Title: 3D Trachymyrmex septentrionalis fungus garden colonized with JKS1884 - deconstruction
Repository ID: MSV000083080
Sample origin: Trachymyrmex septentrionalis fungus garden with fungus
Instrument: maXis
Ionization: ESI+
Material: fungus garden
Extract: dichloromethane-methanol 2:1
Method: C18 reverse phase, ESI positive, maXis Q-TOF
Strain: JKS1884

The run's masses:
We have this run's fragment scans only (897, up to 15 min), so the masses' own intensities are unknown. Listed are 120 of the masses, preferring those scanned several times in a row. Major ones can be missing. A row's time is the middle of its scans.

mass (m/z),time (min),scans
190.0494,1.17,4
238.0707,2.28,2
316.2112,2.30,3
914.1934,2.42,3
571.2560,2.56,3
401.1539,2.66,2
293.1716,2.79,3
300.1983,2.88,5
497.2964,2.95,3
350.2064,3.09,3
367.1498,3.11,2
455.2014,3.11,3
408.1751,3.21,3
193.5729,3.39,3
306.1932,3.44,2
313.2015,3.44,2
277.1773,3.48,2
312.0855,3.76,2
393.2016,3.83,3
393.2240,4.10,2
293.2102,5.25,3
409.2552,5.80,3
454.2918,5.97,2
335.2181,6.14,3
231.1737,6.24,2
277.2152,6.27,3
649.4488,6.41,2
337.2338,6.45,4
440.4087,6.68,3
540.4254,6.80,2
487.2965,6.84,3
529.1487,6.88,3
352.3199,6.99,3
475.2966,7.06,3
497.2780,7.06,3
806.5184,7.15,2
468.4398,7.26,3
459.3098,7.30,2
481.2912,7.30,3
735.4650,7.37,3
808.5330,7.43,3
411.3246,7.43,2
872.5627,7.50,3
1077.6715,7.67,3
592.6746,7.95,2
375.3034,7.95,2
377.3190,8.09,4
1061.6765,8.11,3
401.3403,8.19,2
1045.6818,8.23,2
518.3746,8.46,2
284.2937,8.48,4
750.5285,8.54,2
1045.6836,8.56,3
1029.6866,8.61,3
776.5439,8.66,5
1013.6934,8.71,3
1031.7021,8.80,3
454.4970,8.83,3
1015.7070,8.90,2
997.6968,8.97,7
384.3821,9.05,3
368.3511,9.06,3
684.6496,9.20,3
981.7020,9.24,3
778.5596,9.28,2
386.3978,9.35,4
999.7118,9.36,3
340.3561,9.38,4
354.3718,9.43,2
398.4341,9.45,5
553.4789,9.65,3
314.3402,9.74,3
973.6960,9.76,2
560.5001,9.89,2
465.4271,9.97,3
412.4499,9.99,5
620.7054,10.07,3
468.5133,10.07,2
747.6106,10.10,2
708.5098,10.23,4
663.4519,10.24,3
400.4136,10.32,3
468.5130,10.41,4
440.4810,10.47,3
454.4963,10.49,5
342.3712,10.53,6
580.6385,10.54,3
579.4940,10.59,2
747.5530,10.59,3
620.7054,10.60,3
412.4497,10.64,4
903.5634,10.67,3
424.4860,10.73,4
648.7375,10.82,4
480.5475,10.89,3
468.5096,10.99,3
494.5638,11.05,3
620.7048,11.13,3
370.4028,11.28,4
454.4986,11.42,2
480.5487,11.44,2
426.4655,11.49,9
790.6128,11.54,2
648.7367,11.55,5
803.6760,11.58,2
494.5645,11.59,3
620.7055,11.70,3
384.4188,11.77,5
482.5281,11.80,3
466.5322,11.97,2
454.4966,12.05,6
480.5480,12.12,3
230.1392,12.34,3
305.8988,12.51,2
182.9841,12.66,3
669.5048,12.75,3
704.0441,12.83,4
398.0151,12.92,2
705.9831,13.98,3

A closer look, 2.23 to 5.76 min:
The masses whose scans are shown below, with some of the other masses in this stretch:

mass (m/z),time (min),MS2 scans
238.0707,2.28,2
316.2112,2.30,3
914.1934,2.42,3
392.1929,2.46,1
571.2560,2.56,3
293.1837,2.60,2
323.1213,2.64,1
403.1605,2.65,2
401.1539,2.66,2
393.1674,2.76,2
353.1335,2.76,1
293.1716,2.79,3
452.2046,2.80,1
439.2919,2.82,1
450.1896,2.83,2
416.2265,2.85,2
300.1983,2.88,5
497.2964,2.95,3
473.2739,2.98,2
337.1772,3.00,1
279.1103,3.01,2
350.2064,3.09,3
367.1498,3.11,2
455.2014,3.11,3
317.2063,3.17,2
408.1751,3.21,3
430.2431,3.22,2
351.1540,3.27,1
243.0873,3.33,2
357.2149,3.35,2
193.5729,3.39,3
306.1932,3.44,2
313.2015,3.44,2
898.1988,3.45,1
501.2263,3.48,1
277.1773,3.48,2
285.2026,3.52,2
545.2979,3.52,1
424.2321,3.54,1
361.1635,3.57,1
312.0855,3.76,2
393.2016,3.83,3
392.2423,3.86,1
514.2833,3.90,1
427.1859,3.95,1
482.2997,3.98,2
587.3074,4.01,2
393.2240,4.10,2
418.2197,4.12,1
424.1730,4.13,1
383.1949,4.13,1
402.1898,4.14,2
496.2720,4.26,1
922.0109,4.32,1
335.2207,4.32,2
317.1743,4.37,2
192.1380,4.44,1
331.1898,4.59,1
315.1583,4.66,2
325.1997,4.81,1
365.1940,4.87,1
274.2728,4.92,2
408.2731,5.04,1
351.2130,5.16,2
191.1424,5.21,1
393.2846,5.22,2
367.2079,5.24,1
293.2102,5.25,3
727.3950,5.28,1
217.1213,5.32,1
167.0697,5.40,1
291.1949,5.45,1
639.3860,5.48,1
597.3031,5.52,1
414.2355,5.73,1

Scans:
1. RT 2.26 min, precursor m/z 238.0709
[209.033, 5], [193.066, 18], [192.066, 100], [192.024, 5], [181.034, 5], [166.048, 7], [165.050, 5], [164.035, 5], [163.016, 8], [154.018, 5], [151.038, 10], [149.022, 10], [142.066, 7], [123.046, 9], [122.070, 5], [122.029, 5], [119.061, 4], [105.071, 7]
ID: The ion is C11H12NO5+. This scan alone may not settle the call.

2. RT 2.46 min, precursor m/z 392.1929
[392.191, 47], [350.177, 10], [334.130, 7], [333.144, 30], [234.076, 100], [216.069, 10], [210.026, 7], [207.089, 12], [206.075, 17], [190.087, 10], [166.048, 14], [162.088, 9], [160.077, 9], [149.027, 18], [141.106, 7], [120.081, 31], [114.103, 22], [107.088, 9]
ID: C18H26N5O5+; most likely C18H25N5O5 as [M+H]+. No structure assigned. Confidence 0.75. Class: Carboxylic acids and derivatives.
Possible structures for C18H25N5O5 [M+H]+ (probability): Estatin A, N=C(N)NCCCCNC(=O)C(Cc1ccccc1)NC(=O)C1OC1C(=O)O, p=43%; NCCCCN=C(N)NC(=O)C(Cc1ccccc1)NC(=O)C1OC1C(=O)O, p=11%; not listed, p=46%
Peak assignments: m/z 114.103 C5H12N3+; m/z 120.081 C8H10N+; m/z 166.048 C8H8NO3+; m/z 207.089 C11H13NO3+•; m/z 210.026 C6H4N5O4+; m/z 234.076 C12H12NO4+; m/z 333.144 C17H21N2O5+; m/z 392.191 C18H26N5O5+ (precursor)

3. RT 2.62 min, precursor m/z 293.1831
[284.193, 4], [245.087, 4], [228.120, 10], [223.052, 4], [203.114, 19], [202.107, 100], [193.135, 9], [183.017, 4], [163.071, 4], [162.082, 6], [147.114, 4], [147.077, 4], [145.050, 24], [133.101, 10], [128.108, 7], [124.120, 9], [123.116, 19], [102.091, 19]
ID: Small ions: 123.116 C9H15+, 102.091 C5H12NO+.

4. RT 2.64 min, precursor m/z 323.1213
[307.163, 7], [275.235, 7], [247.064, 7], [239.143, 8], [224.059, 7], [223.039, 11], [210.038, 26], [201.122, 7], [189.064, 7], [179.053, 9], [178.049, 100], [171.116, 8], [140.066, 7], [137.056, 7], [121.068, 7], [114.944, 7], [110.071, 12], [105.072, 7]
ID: Ion formula probably C15H19N2O6+. This scan alone may not settle the call. Confidence 0.63.
Peak assignments: m/z 137.056 C3H9N2O4+; m/z 171.116 C13H15+; m/z 178.049 C9H8NO3+; m/z 210.038 C9H8NO5+

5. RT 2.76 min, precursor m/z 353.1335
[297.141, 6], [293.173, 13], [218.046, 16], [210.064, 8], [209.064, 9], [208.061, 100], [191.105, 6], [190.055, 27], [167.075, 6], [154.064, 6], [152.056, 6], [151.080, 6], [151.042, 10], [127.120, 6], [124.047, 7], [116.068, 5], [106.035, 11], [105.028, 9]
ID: Ion formula probably C16H21N2O7+. Confidence 0.59.
Peak assignments: m/z 152.056 C4H10NO5+; m/z 154.064 C11H8N+; m/z 191.105 C12H15O2+; m/z 208.061 C10H10NO4+

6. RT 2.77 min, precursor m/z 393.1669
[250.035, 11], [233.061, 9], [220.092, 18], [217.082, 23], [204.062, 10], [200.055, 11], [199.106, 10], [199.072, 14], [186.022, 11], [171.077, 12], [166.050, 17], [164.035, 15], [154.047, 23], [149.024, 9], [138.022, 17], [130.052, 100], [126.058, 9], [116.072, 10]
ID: C16H29N2O7S+; most likely C16H28N2O7S as [M+H]+. No structure assigned. Confidence 0.82.
Peak assignments: m/z 130.052 C8H6N2+•; m/z 138.022 C3H8NO3S+; m/z 149.024 C8H5O3+; m/z 186.022 C7H8NO3S+; m/z 199.106 C9H15N2O3+; m/z 200.055 C8H10NO5+; m/z 217.082 C8H13N2O5+; m/z 220.092 C13H16OS+•

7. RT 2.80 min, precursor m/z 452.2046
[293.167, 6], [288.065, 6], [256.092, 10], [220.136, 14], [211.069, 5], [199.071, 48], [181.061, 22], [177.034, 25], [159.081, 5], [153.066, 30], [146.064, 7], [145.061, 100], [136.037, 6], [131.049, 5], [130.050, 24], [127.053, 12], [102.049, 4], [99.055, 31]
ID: C18H34N3O8S+; most likely C18H33N3O8S as [M+H]+. No structure assigned. Confidence 0.79. Class: Carboxylic acids and derivatives.
Possible structures for C18H33N3O8S [M+H]+ (probability): CCCCCCCCS(=O)(=O)CC(NC(=O)CCC(N)C(=O)O)C(=O)NCC(=O)O (in silico), p=16%; not listed, p=84%
Peak assignments: m/z 99.055 C4H7N2O+; m/z 127.053 C10H7+; m/z 130.050 C5H8NO3+; m/z 131.049 C9H7O+; m/z 145.061 C5H9N2O3+; m/z 153.066 C7H9N2O2+; m/z 159.081 C11H11O+; m/z 177.034 C8H7N3S+•; m/z 181.061 C8H9N2O3+; m/z 199.071 C8H11N2O4+; m/z 220.136 C10H22NO2S+; m/z 256.092 C10H14N3O5+; m/z 293.167 C16H25N2OS+

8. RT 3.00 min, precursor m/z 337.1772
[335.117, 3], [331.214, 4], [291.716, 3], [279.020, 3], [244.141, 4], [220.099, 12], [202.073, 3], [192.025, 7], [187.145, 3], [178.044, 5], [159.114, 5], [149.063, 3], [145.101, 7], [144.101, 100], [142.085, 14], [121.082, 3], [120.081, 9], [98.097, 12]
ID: Ion formula probably C17H25N2O5+. This scan alone may not settle the call. Confidence 0.80.
Peak assignments: m/z 120.081 C8H10N+; m/z 144.101 C7H14NO2+; m/z 145.101 C11H13+; m/z 220.099 C15H12N2+•

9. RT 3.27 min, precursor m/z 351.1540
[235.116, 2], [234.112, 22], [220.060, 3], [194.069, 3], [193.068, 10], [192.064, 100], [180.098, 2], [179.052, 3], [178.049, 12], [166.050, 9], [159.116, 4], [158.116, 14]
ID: C17H23N2O6+; most likely C17H22N2O6 as [M+H]+. No structure assigned. Confidence 0.75. Class: Carboxylic acids and derivatives.
Possible structures for C17H22N2O6 [M+H]+ (probability): CC(C)CC(C(=O)NC(C)C(=O)O)N1Cc2c(O)cc(O)cc2C1=O (in silico), p=15%; not listed, p=85%
Peak assignments: m/z 158.116 C8H16NO2+; m/z 166.050 C8H8NO3+; m/z 178.049 C9H8NO3+; m/z 192.064 C10H10NO3+; m/z 234.112 C13H16NO3+

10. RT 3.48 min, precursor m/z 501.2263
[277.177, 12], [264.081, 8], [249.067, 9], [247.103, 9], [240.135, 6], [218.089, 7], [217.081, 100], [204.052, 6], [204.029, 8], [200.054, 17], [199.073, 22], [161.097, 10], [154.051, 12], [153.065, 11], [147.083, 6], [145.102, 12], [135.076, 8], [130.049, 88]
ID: Small ions: 130.049 C5H8NO3+.

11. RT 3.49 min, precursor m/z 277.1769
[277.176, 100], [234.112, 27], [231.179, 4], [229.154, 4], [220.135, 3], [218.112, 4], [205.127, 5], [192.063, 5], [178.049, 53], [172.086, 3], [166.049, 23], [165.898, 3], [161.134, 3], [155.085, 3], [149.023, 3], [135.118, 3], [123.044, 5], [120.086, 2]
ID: Unassigned.

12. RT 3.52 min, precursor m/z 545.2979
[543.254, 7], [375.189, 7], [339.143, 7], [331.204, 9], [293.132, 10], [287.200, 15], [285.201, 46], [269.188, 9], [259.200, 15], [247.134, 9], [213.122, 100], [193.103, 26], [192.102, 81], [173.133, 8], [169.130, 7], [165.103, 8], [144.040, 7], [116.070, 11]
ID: C28H41N4O7+; most likely C28H40N4O7 as [M+H]+. No structure assigned. This scan alone may not settle the call. Confidence 0.86.
Peak assignments: m/z 116.070 C5H10NO2+; m/z 144.040 C4H6N3O3+; m/z 192.102 C11H14NO2+; m/z 213.122 C10H17N2O3+; m/z 259.200 C13H27N2O3+; m/z 269.188 C19H25O+; m/z 287.200 C19H27O2+; m/z 331.204 C24H27O+; m/z 375.189 C20H27N2O5+

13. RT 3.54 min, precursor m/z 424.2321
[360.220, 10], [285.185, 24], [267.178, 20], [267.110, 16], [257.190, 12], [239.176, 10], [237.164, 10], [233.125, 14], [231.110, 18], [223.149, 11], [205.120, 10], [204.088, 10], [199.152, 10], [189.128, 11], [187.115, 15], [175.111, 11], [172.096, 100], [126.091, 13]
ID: Ion formula probably C22H34NO7+. Confidence 0.85.
Peak assignments: m/z 126.091 C7H12NO+; m/z 172.096 C8H14NO3+; m/z 175.111 C12H15O+; m/z 257.190 C18H25O+; m/z 267.110 C13H17NO5+•; m/z 285.185 C19H25O2+

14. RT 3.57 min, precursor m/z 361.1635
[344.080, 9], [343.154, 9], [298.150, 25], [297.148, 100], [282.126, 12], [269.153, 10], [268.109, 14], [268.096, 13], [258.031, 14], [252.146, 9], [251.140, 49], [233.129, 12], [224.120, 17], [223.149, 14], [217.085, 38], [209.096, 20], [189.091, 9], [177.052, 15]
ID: The ion is C20H25O6+. This scan alone may not settle the call.

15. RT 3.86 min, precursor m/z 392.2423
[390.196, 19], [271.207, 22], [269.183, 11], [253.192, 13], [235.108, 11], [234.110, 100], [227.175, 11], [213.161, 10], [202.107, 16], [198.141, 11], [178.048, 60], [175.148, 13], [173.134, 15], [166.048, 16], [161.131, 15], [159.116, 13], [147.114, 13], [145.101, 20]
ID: The ion is C22H34NO5+.

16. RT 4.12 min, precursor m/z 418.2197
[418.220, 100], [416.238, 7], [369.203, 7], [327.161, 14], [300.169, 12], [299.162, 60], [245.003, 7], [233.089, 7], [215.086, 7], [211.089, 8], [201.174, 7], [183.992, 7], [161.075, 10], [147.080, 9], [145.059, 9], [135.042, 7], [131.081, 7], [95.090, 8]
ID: Ion formula probably C21H33NNaO6+. This ion alone may not settle the call.

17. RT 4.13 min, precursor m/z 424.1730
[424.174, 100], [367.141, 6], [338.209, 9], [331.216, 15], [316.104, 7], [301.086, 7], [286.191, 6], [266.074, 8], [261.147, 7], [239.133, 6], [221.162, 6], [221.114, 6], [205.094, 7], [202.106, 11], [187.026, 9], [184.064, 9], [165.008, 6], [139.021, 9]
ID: Ion formula probably C22H27NNaO6+. This ion alone may not settle the call.

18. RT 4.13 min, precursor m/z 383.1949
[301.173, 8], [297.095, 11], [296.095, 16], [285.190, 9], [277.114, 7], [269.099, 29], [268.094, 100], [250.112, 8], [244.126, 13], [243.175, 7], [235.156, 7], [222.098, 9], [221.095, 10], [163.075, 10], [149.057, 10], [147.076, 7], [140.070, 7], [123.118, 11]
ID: Ion formula probably C22H27N2O4+. This scan alone may not settle the call.

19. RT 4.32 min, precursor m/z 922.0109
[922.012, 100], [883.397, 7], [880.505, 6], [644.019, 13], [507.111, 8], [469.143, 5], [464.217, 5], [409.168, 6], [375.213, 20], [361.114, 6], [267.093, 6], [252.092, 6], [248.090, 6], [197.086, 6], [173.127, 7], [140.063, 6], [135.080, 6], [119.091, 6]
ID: Not annotated.

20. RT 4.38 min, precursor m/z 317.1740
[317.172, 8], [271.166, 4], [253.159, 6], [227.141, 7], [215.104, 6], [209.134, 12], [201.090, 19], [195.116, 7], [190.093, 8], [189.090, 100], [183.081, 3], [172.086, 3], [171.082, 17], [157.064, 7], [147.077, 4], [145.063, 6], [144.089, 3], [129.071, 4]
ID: The ion is C19H25O4+. This scan alone may not settle the call. Confidence 0.98.
Peak assignments: m/z 157.064 C11H9O+; m/z 189.090 C12H13O2+; m/z 195.116 C15H15+; m/z 201.090 C13H13O2+; m/z 227.141 C16H19O+; m/z 253.159 C18H21O+; m/z 317.172 C19H25O4+ (precursor)

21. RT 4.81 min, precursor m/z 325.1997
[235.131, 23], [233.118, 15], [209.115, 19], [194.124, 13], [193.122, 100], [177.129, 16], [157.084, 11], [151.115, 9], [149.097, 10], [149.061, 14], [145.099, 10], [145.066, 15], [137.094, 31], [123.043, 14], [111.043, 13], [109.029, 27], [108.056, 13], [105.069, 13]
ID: C18H29O5+; most likely C18H28O5 as [M+H]+. No structure assigned.

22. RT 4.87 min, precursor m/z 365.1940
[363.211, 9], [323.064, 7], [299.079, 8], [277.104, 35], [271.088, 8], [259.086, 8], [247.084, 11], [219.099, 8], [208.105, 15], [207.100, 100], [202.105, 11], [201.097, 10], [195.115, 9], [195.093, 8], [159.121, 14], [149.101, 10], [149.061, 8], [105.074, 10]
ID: Ion formula probably C18H30NaO6+. This scan alone may not settle the call. Confidence 0.78.
Peak assignments: m/z 207.100 C10H16NaO3+; m/z 219.099 C11H16NaO3+; m/z 277.104 C13H18NaO5+

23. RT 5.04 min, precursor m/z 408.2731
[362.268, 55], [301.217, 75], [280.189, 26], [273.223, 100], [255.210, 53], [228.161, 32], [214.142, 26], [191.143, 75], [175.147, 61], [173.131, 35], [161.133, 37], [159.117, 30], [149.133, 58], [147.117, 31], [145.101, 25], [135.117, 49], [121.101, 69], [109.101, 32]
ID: C23H38NO5+; most likely C23H37NO5 as [M+H]+. No structure assigned. Confidence 0.97.
Possible structures for C23H37NO5 [M+H]+ (probability): C=C1CCC2C(C)(C(=O)O)CCCC2(C)C1CCC(C)CC(=O)NC(C)C(=O)O (in silico), p=9%; C=C1CCC2C(C)(C(=O)NC(C)C(=O)O)CCCC2(C)C1CCC(C)CC(=O)O (in silico), p=3%; not listed, p=88%
Peak assignments: m/z 109.101 C8H13+; m/z 121.101 C9H13+; m/z 135.117 C10H15+; m/z 145.101 C11H13+; m/z 147.117 C11H15+; m/z 149.133 C11H17+; m/z 159.117 C12H15+; m/z 173.131 C13H17+; m/z 175.147 C13H19+; m/z 191.143 C13H19O+; m/z 214.142 C11H20NO3+; m/z 255.210 C19H27+; m/z 280.189 C16H26NO3+; m/z 362.268 C22H36NO3+

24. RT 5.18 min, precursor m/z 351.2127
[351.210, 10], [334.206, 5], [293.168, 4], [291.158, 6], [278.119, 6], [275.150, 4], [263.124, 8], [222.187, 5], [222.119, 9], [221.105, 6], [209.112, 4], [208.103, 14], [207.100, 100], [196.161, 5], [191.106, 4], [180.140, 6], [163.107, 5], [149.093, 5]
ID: Candidate ion formulas, none certain: C15H31N2O7+, score 0.16.

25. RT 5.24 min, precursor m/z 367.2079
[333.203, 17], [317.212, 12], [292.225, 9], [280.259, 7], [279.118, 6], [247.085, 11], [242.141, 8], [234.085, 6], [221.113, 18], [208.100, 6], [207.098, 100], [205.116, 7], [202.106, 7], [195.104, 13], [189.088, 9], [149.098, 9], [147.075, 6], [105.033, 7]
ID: Ion formula probably C18H32NaO6+. This scan alone may not settle the call. Confidence 0.79.
Peak assignments: m/z 105.033 C7H5O+; m/z 189.088 C10H14NaO2+; m/z 207.098 C10H16NaO3+

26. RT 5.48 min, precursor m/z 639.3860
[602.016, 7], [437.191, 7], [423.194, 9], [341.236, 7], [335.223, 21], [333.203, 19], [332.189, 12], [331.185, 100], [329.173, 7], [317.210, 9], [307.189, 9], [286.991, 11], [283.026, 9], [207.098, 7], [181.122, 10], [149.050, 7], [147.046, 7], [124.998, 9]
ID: Unknown.

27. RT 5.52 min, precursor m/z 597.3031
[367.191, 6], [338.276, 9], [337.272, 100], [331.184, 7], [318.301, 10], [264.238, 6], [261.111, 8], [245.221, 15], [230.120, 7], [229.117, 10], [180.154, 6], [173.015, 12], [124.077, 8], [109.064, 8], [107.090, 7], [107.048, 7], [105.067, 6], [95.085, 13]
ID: A weak lead: LPI 18:2, C27H49O12P, [M+H]+. Confidence 0.58.
Peak assignments: m/z 95.085 C7H11+; m/z 107.048 C7H7O+; m/z 109.064 C7H9O+; m/z 261.111 C15H17O4+; m/z 337.272 C21H37O3+

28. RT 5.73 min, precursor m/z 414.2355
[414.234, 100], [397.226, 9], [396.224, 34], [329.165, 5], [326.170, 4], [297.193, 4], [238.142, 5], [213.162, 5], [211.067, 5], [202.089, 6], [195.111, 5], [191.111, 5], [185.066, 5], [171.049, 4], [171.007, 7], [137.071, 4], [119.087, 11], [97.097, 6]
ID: C21H33N3NaO4+; most likely C21H33N3O4 as [M+Na]+. No structure assigned. Confidence 0.88. Class: Benzene and substituted derivatives. This ion alone may not settle the call.
Peak assignments: m/z 137.071 C7H9N2O+; m/z 195.111 C10H15N2O2+; m/z 211.067 C7H12N2NaO4+; m/z 213.162 C16H21+; m/z 238.142 C13H20NO3+; m/z 297.193 C17H26N2NaO+; m/z 326.170 C18H25NNaO3+; m/z 396.224 C21H31N3NaO3+; m/z 414.234 C21H33N3NaO4+ (precursor)

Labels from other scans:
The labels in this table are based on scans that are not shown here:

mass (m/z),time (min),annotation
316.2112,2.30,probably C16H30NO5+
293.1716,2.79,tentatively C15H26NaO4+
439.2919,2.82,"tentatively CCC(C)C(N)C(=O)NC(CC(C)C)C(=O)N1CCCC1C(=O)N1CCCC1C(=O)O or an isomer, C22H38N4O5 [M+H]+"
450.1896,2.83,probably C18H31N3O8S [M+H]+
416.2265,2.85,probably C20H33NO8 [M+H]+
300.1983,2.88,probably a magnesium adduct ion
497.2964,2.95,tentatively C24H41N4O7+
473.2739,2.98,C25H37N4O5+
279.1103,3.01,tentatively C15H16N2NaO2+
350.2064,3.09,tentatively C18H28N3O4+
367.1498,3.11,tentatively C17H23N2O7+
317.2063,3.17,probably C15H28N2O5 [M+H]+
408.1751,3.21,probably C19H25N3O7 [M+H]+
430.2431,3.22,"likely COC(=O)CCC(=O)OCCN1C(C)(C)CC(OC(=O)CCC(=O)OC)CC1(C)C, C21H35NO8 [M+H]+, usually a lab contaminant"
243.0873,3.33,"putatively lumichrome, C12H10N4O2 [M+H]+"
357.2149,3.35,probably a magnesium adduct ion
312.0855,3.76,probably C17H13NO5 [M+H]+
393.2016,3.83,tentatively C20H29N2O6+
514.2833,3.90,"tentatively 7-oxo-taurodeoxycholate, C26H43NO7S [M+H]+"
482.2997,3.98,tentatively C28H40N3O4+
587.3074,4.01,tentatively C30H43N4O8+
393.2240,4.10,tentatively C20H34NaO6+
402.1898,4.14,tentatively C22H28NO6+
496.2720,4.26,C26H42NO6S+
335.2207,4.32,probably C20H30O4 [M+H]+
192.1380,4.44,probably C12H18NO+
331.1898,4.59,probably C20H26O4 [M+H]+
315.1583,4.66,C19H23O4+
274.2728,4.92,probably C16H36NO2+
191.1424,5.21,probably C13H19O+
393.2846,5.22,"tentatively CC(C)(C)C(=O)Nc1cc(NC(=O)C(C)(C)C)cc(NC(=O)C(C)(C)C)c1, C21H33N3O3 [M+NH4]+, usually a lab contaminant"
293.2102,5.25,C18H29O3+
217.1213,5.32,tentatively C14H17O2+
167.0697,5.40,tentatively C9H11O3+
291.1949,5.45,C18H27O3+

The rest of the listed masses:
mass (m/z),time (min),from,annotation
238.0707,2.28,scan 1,probably C11H12NO5+
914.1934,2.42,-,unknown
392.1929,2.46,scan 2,probably C18H25N5O5 [M+H]+
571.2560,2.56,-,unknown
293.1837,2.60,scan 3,unknown
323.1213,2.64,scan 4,tentatively C15H19N2O6+
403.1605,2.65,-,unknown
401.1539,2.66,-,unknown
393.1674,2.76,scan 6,probably C16H28N2O7S [M+H]+
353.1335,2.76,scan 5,tentatively C16H21N2O7+
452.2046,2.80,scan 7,probably C18H33N3O8S [M+H]+
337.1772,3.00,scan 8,tentatively C17H25N2O5+
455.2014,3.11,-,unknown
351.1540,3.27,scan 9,probably C17H22N2O6 [M+H]+
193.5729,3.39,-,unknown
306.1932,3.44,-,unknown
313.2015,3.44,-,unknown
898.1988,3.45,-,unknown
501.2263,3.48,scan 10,unknown
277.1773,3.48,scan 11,unknown
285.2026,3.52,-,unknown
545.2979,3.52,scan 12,probably C28H40N4O7 [M+H]+
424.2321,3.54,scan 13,tentatively C22H34NO7+
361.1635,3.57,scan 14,probably C20H25O6+
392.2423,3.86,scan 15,probably C22H34NO5+
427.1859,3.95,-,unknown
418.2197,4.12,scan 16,tentatively C21H33NNaO6+
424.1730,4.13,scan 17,tentatively C22H27NNaO6+
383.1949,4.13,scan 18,tentatively C22H27N2O4+
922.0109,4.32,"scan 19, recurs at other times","unknown (perhaps background, or a peak's tail)"
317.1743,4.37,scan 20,probably C19H25O4+
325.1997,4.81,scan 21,probably C18H28O5 [M+H]+
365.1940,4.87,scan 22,tentatively C18H30NaO6+
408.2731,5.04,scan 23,probably C23H37NO5 [M+H]+
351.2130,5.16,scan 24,unknown
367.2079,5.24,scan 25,tentatively C18H32NaO6+
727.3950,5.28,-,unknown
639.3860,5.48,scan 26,unknown
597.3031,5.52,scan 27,"tentatively LPI 18:2, C27H49O12P [M+H]+"
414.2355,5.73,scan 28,probably C21H33N3O4 [M+Na]+